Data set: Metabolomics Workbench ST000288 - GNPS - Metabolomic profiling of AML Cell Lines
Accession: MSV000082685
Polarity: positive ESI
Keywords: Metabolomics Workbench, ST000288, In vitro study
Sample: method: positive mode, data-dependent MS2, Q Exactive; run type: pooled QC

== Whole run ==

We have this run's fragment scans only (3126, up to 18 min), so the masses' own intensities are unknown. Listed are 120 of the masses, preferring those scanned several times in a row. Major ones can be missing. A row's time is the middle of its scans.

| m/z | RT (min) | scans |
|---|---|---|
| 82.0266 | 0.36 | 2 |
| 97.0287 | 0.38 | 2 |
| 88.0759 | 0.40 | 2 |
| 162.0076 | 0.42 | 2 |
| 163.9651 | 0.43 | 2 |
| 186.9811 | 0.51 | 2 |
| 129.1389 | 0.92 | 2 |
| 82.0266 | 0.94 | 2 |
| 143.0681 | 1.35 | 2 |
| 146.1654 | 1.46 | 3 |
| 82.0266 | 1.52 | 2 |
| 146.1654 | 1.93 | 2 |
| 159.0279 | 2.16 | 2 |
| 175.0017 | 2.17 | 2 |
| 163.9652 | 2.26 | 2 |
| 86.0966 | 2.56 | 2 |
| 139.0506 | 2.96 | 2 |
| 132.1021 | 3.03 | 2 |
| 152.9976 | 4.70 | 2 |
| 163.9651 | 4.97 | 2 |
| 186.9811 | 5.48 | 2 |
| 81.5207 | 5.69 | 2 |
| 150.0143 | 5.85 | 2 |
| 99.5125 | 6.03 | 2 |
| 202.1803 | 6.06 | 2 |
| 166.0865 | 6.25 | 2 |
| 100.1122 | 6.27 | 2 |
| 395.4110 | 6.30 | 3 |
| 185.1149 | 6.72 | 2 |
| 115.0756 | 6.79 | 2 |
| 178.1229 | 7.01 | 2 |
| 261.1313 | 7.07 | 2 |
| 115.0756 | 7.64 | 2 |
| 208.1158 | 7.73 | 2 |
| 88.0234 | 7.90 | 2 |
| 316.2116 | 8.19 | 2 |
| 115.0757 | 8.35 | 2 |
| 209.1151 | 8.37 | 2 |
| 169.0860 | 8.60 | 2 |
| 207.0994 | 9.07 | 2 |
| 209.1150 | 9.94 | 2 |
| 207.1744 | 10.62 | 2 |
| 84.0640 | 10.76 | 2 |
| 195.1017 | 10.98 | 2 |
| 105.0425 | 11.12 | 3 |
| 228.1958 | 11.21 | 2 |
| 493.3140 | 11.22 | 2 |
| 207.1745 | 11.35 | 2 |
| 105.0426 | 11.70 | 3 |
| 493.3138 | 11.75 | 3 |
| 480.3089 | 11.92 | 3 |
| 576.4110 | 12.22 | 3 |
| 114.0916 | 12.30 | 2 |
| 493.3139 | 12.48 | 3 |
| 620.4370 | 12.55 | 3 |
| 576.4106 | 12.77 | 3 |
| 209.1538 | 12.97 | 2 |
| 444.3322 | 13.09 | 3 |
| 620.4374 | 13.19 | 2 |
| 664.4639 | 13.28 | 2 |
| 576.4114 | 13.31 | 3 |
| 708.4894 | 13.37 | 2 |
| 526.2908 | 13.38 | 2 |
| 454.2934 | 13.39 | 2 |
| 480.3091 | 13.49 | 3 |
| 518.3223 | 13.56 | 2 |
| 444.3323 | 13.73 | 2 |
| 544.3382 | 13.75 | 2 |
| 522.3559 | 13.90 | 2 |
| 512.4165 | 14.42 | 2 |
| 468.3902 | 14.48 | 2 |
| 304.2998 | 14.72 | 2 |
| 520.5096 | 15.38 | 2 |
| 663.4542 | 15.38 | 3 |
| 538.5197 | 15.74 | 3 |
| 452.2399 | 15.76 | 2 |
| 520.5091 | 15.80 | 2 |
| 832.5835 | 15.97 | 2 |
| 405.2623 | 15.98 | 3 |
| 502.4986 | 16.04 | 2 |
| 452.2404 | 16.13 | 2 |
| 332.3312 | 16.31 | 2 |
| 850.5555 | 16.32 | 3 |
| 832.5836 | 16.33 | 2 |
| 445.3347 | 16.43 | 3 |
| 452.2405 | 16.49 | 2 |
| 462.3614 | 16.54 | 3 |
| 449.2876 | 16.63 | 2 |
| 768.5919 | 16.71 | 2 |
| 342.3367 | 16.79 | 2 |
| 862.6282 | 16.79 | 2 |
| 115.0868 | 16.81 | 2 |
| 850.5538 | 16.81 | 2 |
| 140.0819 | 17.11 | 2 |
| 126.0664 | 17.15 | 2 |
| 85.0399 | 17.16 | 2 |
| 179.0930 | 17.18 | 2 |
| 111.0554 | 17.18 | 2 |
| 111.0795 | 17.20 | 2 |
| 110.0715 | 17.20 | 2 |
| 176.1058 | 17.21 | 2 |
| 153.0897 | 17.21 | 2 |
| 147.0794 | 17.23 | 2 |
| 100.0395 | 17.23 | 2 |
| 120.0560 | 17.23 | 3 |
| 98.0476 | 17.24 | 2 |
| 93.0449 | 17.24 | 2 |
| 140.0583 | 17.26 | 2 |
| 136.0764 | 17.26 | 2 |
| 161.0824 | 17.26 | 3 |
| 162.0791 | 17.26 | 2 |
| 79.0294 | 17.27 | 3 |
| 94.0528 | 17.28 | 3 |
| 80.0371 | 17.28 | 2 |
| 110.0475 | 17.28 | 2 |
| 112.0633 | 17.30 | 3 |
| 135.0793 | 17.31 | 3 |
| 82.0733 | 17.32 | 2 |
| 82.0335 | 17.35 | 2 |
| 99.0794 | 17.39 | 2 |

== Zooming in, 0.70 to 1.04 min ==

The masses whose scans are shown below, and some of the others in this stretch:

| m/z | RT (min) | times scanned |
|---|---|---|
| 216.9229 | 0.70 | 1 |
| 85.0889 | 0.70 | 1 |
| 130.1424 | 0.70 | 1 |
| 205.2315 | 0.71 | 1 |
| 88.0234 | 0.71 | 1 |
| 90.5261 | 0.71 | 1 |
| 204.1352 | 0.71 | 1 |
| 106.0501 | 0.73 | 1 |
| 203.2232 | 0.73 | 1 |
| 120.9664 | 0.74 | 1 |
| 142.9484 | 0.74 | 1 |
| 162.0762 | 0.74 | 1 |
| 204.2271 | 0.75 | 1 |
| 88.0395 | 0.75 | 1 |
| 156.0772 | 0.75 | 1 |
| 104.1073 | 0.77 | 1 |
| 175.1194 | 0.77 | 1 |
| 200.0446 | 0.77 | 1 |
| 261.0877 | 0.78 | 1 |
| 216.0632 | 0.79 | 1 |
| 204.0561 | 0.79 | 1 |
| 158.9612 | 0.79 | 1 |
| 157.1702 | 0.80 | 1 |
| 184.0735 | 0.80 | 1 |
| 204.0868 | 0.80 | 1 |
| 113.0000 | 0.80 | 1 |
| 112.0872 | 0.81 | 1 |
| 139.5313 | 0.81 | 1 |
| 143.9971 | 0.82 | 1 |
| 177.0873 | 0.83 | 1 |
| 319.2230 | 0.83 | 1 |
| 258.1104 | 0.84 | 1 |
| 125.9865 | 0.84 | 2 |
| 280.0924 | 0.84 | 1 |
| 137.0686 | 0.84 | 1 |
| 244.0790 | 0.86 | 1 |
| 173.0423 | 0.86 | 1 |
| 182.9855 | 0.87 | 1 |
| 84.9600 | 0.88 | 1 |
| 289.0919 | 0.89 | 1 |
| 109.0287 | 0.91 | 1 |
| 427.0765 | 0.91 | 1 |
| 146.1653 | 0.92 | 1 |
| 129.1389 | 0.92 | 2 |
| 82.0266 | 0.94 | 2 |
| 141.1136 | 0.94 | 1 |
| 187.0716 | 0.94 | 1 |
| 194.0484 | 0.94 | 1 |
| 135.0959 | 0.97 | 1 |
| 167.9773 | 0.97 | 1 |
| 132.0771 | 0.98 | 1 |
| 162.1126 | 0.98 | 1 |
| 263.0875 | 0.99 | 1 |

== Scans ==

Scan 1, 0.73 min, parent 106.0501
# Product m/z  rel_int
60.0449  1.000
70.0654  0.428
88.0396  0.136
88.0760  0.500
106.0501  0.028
Likely SERINE, NC(CO)C(=O)O (C3H7NO3, [M+H]+). Confidence 0.85. Likely class: Carboxylic acids and derivatives.
Structure candidates for C3H7NO3 [M+H]+, most likely first:
SERINE, NC(CO)C(=O)O: 85%
none of these: 15%
Annotated peaks:
m/z 106.0501 C3H8NO3+ precursor
m/z 88.0396 C3H6NO2+
m/z 60.0449 C2H6NO+

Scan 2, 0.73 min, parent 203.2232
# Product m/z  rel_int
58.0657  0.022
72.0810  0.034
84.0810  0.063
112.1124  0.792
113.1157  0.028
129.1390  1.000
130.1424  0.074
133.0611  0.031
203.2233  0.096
Ion C10H27N4+, likely [M+H]+ of C10H26N4; structure open. Confidence 0.99. Likely class: Organonitrogen compounds.
Annotated peaks:
m/z 203.2233 C10H27N4+ precursor
m/z 129.1390 C7H17N2+
m/z 84.0810 C5H10N+

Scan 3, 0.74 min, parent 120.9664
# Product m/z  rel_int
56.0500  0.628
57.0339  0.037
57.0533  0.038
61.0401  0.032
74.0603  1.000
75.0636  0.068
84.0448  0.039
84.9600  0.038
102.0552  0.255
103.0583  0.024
Unknown.

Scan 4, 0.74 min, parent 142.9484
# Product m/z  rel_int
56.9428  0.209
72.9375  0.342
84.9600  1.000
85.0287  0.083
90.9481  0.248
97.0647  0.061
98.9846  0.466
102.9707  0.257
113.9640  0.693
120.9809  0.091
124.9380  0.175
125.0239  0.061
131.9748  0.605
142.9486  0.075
Reads as inorganic or metal-containing ion. Confidence 0.80.

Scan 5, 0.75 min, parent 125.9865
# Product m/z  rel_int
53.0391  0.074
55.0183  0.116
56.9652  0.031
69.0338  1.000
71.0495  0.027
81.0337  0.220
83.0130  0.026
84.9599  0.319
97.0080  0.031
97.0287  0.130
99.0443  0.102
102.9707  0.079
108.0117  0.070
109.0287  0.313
Reads as inorganic or metal-containing ion. This scan alone may not settle the call. Confidence 0.78.

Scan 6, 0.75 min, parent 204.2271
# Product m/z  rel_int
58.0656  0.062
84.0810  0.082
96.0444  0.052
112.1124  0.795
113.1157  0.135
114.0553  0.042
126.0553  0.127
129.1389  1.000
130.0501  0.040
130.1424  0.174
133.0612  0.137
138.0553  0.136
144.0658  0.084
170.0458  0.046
The ion is C10H27N4+. The selected precursor is its M+1 isotope peak.

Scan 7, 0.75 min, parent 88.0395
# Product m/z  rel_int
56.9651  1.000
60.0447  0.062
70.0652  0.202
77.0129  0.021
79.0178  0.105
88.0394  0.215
Appears at about the same time as scan 1, and together they fit one molecule, C3H7NO3, as [M+H]+ there and [M+H-H2O]+ here. The ion is then C3H6NO2+.

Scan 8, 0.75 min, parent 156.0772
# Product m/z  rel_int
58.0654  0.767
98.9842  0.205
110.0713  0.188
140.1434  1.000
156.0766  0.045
Mass differences fit CH2O2 to 110.0713.

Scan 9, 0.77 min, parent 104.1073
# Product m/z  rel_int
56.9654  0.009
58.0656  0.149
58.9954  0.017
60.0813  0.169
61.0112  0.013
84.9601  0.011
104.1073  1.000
Tentatively Choline, C[N+](C)(C)CCO or a related isomer (C5H14NO, [M]+). Confidence 0.61. Likely class: Organonitrogen compounds.
Structure candidates for C5H14NO [M]+, most likely first:
Choline, C[N+](C)(C)CCO: 45%
none of these: 55%
Annotated peaks:
m/z 104.1073 C5H14NO+ precursor
m/z 60.0813 C3H10N+
m/z 58.0656 C3H8N+

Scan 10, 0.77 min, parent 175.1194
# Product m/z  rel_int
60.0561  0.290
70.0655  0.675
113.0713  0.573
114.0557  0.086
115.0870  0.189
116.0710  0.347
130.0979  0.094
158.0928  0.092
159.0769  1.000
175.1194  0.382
Likely Arginine, NC(N)=NCCCC(N)C(=O)O (C6H14N4O2, [M+H]+). Confidence 0.88. Likely class: Carboxylic acids and derivatives.
Structure candidates for C6H14N4O2 [M+H]+, most likely first:
Arginine, NC(N)=NCCCC(N)C(=O)O: 88%
none of these: 12%
Annotated peaks:
m/z 175.1194 C6H15N4O2+ precursor
m/z 158.0928 C6H12N3O2+
m/z 130.0979 C5H12N3O+
m/z 116.0710 C5H10NO2+ (*CCCC(N)C(=O)O)
m/z 115.0870 C5H11N2O+
m/z 114.0557 C5H8NO2+
m/z 113.0713 C5H9N2O+
m/z 70.0655 C4H8N+

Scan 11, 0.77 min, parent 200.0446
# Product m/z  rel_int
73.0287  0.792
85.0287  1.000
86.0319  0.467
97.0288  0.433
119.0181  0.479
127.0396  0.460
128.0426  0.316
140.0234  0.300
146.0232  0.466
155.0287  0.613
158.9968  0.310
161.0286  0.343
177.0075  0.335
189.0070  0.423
Mass differences fit C2H4O2 to 140.0234.

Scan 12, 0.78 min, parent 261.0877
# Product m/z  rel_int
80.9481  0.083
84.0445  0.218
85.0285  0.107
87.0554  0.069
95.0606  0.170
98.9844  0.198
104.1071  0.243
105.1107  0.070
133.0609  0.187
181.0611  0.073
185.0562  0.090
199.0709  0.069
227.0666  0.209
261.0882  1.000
Tentatively 4-(2-Hydroxyethyl)-1-piperazineethanesulfonic acid, O=S(=O)(O)CCN1CCN(CCO)CC1 (C8H18N2O4S, [M+Na]+). This ion alone may not settle the call. Confidence 0.55.
Annotated peaks:
m/z 261.0882 C8H18N2NaO4S+ precursor
m/z 133.0609 C4H9N2O3+
m/z 104.1071 C5H14NO+
m/z 95.0606 C5H7N2+
m/z 87.0554 C3H7N2O+
m/z 85.0285 C4H5O2+
m/z 84.0445 C4H6NO+

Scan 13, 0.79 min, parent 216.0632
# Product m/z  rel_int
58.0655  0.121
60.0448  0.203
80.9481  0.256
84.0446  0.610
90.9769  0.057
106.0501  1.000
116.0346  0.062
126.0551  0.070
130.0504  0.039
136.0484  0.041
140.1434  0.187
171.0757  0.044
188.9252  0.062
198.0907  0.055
Tentatively glycerol-3-phosphoethanolamine, NCCOP(=O)(O)OCC(O)CO (C5H14NO6P, [M+H]+). The call may need more than this one scan. Confidence 0.56.
Structure candidates for C5H14NO6P [M+H]+, most likely first:
glycerol-3-phosphoethanolamine, NCCOP(=O)(O)OCC(O)CO: 56%
none of these: 44%
Annotated peaks:
m/z 116.0346 C4H6NO3+
m/z 106.0501 C3H8NO3+
m/z 84.0446 C4H6NO+
m/z 60.0448 C2H6NO+
m/z 58.0655 C3H8N+

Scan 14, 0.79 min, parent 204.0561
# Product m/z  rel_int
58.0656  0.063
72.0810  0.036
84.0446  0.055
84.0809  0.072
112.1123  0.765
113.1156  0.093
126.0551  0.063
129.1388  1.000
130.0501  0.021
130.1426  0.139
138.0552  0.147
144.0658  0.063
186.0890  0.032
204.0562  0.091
Unknown.

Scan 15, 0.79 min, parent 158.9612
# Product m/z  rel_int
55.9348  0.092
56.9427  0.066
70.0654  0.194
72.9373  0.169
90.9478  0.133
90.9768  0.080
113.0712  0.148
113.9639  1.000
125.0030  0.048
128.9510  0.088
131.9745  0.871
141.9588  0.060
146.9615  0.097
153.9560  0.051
Reads as inorganic or metal-containing ion. Confidence 0.80.

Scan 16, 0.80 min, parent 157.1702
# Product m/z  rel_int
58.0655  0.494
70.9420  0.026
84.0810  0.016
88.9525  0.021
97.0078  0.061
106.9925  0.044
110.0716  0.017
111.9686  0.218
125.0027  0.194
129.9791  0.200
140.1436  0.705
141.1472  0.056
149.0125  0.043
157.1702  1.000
Tentatively 4-Amino-2,2,6,6-tetramethylpyridine, CC1(C)CC(N)CC(C)(C)N1 or a related isomer (C9H20N2, [M+H]+). Confidence 0.56.
Structure candidates for C9H20N2 [M+H]+, most likely first:
4-Amino-2,2,6,6-tetramethylpyridine, CC1(C)CC(N)CC(C)(C)N1: 24%
none of these: 76%
Annotated peaks:
m/z 157.1702 C9H21N2+ precursor
m/z 140.1436 C9H18N+
m/z 58.0655 C3H8N+

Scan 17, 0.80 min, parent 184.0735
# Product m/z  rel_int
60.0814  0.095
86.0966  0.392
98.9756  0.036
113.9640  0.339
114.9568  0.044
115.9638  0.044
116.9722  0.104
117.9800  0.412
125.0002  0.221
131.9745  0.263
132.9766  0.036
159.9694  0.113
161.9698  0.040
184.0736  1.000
The ion is C5H15NO4P+.

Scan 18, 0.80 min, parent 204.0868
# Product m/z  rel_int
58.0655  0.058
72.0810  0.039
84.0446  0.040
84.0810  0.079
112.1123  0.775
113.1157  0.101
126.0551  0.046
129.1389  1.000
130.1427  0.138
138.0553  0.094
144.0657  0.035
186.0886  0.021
Tentative composition C8H14NO5+. Much of the strong signal is not assigned to this ion.

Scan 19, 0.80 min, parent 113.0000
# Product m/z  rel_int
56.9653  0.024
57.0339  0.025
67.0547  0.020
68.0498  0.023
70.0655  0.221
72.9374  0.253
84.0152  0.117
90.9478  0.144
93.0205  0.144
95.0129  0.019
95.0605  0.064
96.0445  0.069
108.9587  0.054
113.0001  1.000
Unknown.

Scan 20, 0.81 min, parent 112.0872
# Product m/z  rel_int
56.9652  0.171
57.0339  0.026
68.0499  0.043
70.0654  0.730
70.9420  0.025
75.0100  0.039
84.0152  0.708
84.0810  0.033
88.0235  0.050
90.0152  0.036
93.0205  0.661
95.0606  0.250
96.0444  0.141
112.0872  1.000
Tentative composition C5H10N3+.

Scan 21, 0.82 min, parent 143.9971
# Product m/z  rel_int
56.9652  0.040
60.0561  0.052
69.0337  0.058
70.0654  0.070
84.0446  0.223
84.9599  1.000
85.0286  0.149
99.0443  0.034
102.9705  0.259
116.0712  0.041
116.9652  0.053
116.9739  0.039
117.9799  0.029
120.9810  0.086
Probably not a sample metabolite as such: calcium adduct ion, CaC4H5N2Na+. This scan alone may not settle the call. Confidence 0.78.

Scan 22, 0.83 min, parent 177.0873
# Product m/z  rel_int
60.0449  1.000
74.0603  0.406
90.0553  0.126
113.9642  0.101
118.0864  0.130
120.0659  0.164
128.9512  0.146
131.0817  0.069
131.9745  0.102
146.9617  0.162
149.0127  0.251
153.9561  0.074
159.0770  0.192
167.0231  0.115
Tentatively H-ser-ala-oh, CC(NC(=O)C(N)CO)C(=O)O or a related isomer (C6H12N2O4, [M+H]+). Confidence 0.54. Likely class: Carboxylic acids and derivatives.
Annotated peaks:
m/z 159.0770 C6H11N2O3+
m/z 131.0817 C5H11N2O2+
m/z 120.0659 C4H10NO3+
m/z 118.0864 C5H12NO2+
m/z 90.0553 C3H8NO2+
m/z 74.0603 C3H8NO+
m/z 60.0449 C2H6NO+

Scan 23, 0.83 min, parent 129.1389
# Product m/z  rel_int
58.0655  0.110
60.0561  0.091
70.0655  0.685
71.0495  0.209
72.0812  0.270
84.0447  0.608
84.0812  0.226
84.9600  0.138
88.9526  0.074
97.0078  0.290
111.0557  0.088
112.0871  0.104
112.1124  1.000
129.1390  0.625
Ion C7H17N2+, likely [M+H]+ of C7H16N2; structure open. Confidence 0.78.
Annotated peaks:
m/z 129.1390 C7H17N2+ precursor
m/z 112.1124 C7H14N+
m/z 84.0812 C5H10N+
m/z 72.0812 C4H10N+
m/z 70.0655 C4H8N+
m/z 58.0655 C3H8N+

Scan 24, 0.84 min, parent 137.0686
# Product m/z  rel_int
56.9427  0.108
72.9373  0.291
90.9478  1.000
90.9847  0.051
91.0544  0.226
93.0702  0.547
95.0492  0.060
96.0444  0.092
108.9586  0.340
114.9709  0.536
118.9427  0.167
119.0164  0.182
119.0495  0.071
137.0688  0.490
The ion is C5H10N2NaO+. This ion alone may not settle the call. Much of the strong signal is not assigned to this ion.

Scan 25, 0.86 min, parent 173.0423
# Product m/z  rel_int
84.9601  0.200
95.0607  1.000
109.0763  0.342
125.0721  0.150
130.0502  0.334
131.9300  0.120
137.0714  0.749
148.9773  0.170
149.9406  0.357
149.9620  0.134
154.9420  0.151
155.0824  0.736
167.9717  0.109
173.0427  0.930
No annotation.

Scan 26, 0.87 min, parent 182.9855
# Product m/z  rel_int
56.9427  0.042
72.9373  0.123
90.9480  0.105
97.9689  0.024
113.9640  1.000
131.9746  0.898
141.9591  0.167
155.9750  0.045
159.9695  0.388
Reads as inorganic or metal-containing ion. Confidence 0.80.

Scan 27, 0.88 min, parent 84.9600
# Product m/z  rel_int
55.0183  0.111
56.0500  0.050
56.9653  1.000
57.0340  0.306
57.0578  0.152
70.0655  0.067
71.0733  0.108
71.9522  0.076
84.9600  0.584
Reads as inorganic or metal-containing ion. This scan alone may not settle the call. Confidence 0.78.

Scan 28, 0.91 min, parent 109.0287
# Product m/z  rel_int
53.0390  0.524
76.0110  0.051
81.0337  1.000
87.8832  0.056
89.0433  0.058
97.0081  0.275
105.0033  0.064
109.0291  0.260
Ion C6H5O2+, likely [M+H]+ of C6H4O2; structure open. Confidence 0.90.
Structure candidates for C6H4O2 [M+H]+, most likely first:
1,4-benzoquinone, O=C1C=CC(=O)C=C1: 28%
none of these: 72%
Annotated peaks:
m/z 109.0291 C6H5O2+ precursor
m/z 81.0337 C5H5O+
m/z 53.0390 C4H5+

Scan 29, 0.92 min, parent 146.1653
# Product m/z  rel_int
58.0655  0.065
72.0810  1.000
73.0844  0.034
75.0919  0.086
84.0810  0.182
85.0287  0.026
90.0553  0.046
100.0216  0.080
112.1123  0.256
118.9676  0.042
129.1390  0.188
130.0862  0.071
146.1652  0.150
C7H19N3, seen as [M+H]+. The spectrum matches spermidine, NCCCCNCCCN (MSI level 2). Belongs to Organonitrogen compounds.
Annotated peaks:
m/z 146.1652 C7H20N3+ precursor
m/z 129.1390 C7H17N2+
m/z 75.0919 C3H11N2+
m/z 72.0810 C4H10N+ (*CCCCN)
m/z 58.0655 C3H8N+

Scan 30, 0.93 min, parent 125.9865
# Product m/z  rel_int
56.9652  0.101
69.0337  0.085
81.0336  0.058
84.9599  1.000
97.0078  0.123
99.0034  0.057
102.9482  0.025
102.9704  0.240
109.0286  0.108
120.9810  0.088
Probably not a sample metabolite as such: calcium adduct ion, CaC3H4NO2+. Confidence 0.65.

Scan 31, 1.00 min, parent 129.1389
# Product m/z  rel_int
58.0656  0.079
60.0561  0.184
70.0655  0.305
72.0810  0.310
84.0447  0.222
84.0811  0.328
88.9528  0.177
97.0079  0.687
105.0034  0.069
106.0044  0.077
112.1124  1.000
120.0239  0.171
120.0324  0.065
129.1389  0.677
Comes out with scan 29, and the two masses fit one molecule, C7H19N3, as [M+H]+ there and [M+H-NH3]+ here. So this ion is probably C7H17N2+.
Annotated peaks:
m/z 129.1389 C7H17N2+ precursor
m/z 112.1124 C7H14N+
m/z 84.0811 C5H10N+
m/z 72.0810 C4H10N+
m/z 70.0655 C4H8N+
m/z 58.0656 C3H8N+

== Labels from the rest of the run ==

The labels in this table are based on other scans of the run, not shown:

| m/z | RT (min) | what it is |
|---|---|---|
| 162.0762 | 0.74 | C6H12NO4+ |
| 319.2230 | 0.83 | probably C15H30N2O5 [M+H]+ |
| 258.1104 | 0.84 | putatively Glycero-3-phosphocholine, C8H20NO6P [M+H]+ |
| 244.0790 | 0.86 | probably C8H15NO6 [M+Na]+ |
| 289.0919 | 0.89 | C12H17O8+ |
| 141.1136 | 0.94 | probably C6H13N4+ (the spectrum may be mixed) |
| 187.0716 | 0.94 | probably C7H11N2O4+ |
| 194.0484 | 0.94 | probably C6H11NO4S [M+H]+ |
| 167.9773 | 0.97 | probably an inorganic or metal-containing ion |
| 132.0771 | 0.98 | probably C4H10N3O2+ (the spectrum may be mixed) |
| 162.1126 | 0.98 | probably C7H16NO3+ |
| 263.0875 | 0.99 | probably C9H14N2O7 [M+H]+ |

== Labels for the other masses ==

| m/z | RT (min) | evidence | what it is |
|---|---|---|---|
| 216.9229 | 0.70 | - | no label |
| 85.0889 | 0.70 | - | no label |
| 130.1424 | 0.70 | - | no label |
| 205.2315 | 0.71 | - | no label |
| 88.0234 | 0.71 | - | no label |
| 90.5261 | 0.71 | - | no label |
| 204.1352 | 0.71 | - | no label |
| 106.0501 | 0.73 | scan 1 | likely SERINE, C3H7NO3 [M+H]+ |
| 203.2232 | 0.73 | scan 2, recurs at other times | probably C10H26N4 [M+H]+ (perhaps background, or a peak's tail) |
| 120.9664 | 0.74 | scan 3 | no label |
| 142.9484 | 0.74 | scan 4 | probably an inorganic or metal-containing ion |
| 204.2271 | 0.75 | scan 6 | perhaps an isotope peak of C10H27N4+ |
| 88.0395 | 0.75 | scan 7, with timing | probably [M+H-H2O]+ of the molecule that gives 106.0501 (likely SERINE) |
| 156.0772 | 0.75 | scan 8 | no label |
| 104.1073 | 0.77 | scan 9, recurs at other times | tentatively Choline or an isomer, C5H14NO [M]+ (perhaps background, or a peak's tail) |
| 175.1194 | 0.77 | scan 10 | likely Arginine, C6H14N4O2 [M+H]+ |
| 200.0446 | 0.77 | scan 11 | no label |
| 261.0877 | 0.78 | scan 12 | tentatively 4-(2-Hydroxyethyl)-1-piperazineethanesulfonic acid, C8H18N2O4S [M+Na]+, usually a lab contaminant |
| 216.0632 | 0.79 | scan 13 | tentatively glycerol-3-phosphoethanolamine, C5H14NO6P [M+H]+ |
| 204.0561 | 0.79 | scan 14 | no label |
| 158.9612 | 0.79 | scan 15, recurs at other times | probably an inorganic or metal-containing ion (perhaps background, or a peak's tail) |
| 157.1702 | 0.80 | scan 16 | tentatively 4-Amino-2,2,6,6-tetramethylpyridine or an isomer, C9H20N2 [M+H]+, usually a lab contaminant |
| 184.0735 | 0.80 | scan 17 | probably C5H15NO4P+ |
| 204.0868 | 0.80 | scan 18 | tentatively C8H14NO5+ (the spectrum may be mixed) |
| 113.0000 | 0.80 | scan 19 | no label |
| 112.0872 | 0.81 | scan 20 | tentatively C5H10N3+ |
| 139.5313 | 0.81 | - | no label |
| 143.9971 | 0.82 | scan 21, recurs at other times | probably a calcium adduct ion (perhaps background, or a peak's tail) |
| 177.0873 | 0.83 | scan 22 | tentatively H-ser-ala-oh or an isomer, C6H12N2O4 [M+H]+ |
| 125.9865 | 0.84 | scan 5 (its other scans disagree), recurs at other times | probably an inorganic or metal-containing ion (perhaps background, or a peak's tail) |
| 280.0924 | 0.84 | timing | probably [M+Na]+ of the molecule that gives 258.1104 (putatively Glycero-3-phosphocholine) |
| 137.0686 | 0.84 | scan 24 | probably C5H10N2NaO+ (the spectrum may be mixed) |
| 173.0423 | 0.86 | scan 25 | no label |
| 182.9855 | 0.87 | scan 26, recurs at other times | probably an inorganic or metal-containing ion (perhaps background, or a peak's tail) |
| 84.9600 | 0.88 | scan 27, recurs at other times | probably an inorganic or metal-containing ion (perhaps background, or a peak's tail) |
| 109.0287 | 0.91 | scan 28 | probably C6H4O2 [M+H]+ |
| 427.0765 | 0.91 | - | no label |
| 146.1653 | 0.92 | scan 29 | putatively spermidine, C7H19N3 [M+H]+ |
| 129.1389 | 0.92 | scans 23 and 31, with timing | probably [M+H-NH3]+ of the molecule that gives 146.1653 (putatively spermidine) |
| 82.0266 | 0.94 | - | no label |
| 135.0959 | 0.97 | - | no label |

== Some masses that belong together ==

- At 0.73 min, 2 masses probably come from one molecule, likely SERINE (C3H7NO3): 106.0501 [M+H]+ and 88.0395 [M+H-H2O]+.
- At 0.84 min, 2 masses probably come from one molecule, putatively Glycero-3-phosphocholine (C8H20NO6P): 258.1104 [M+H]+ and 280.0924 [M+Na]+.
- At 0.92 min, 2 masses probably come from one molecule, putatively spermidine (C7H19N3): 146.1653 [M+H]+ and 129.1389 [M+H-NH3]+.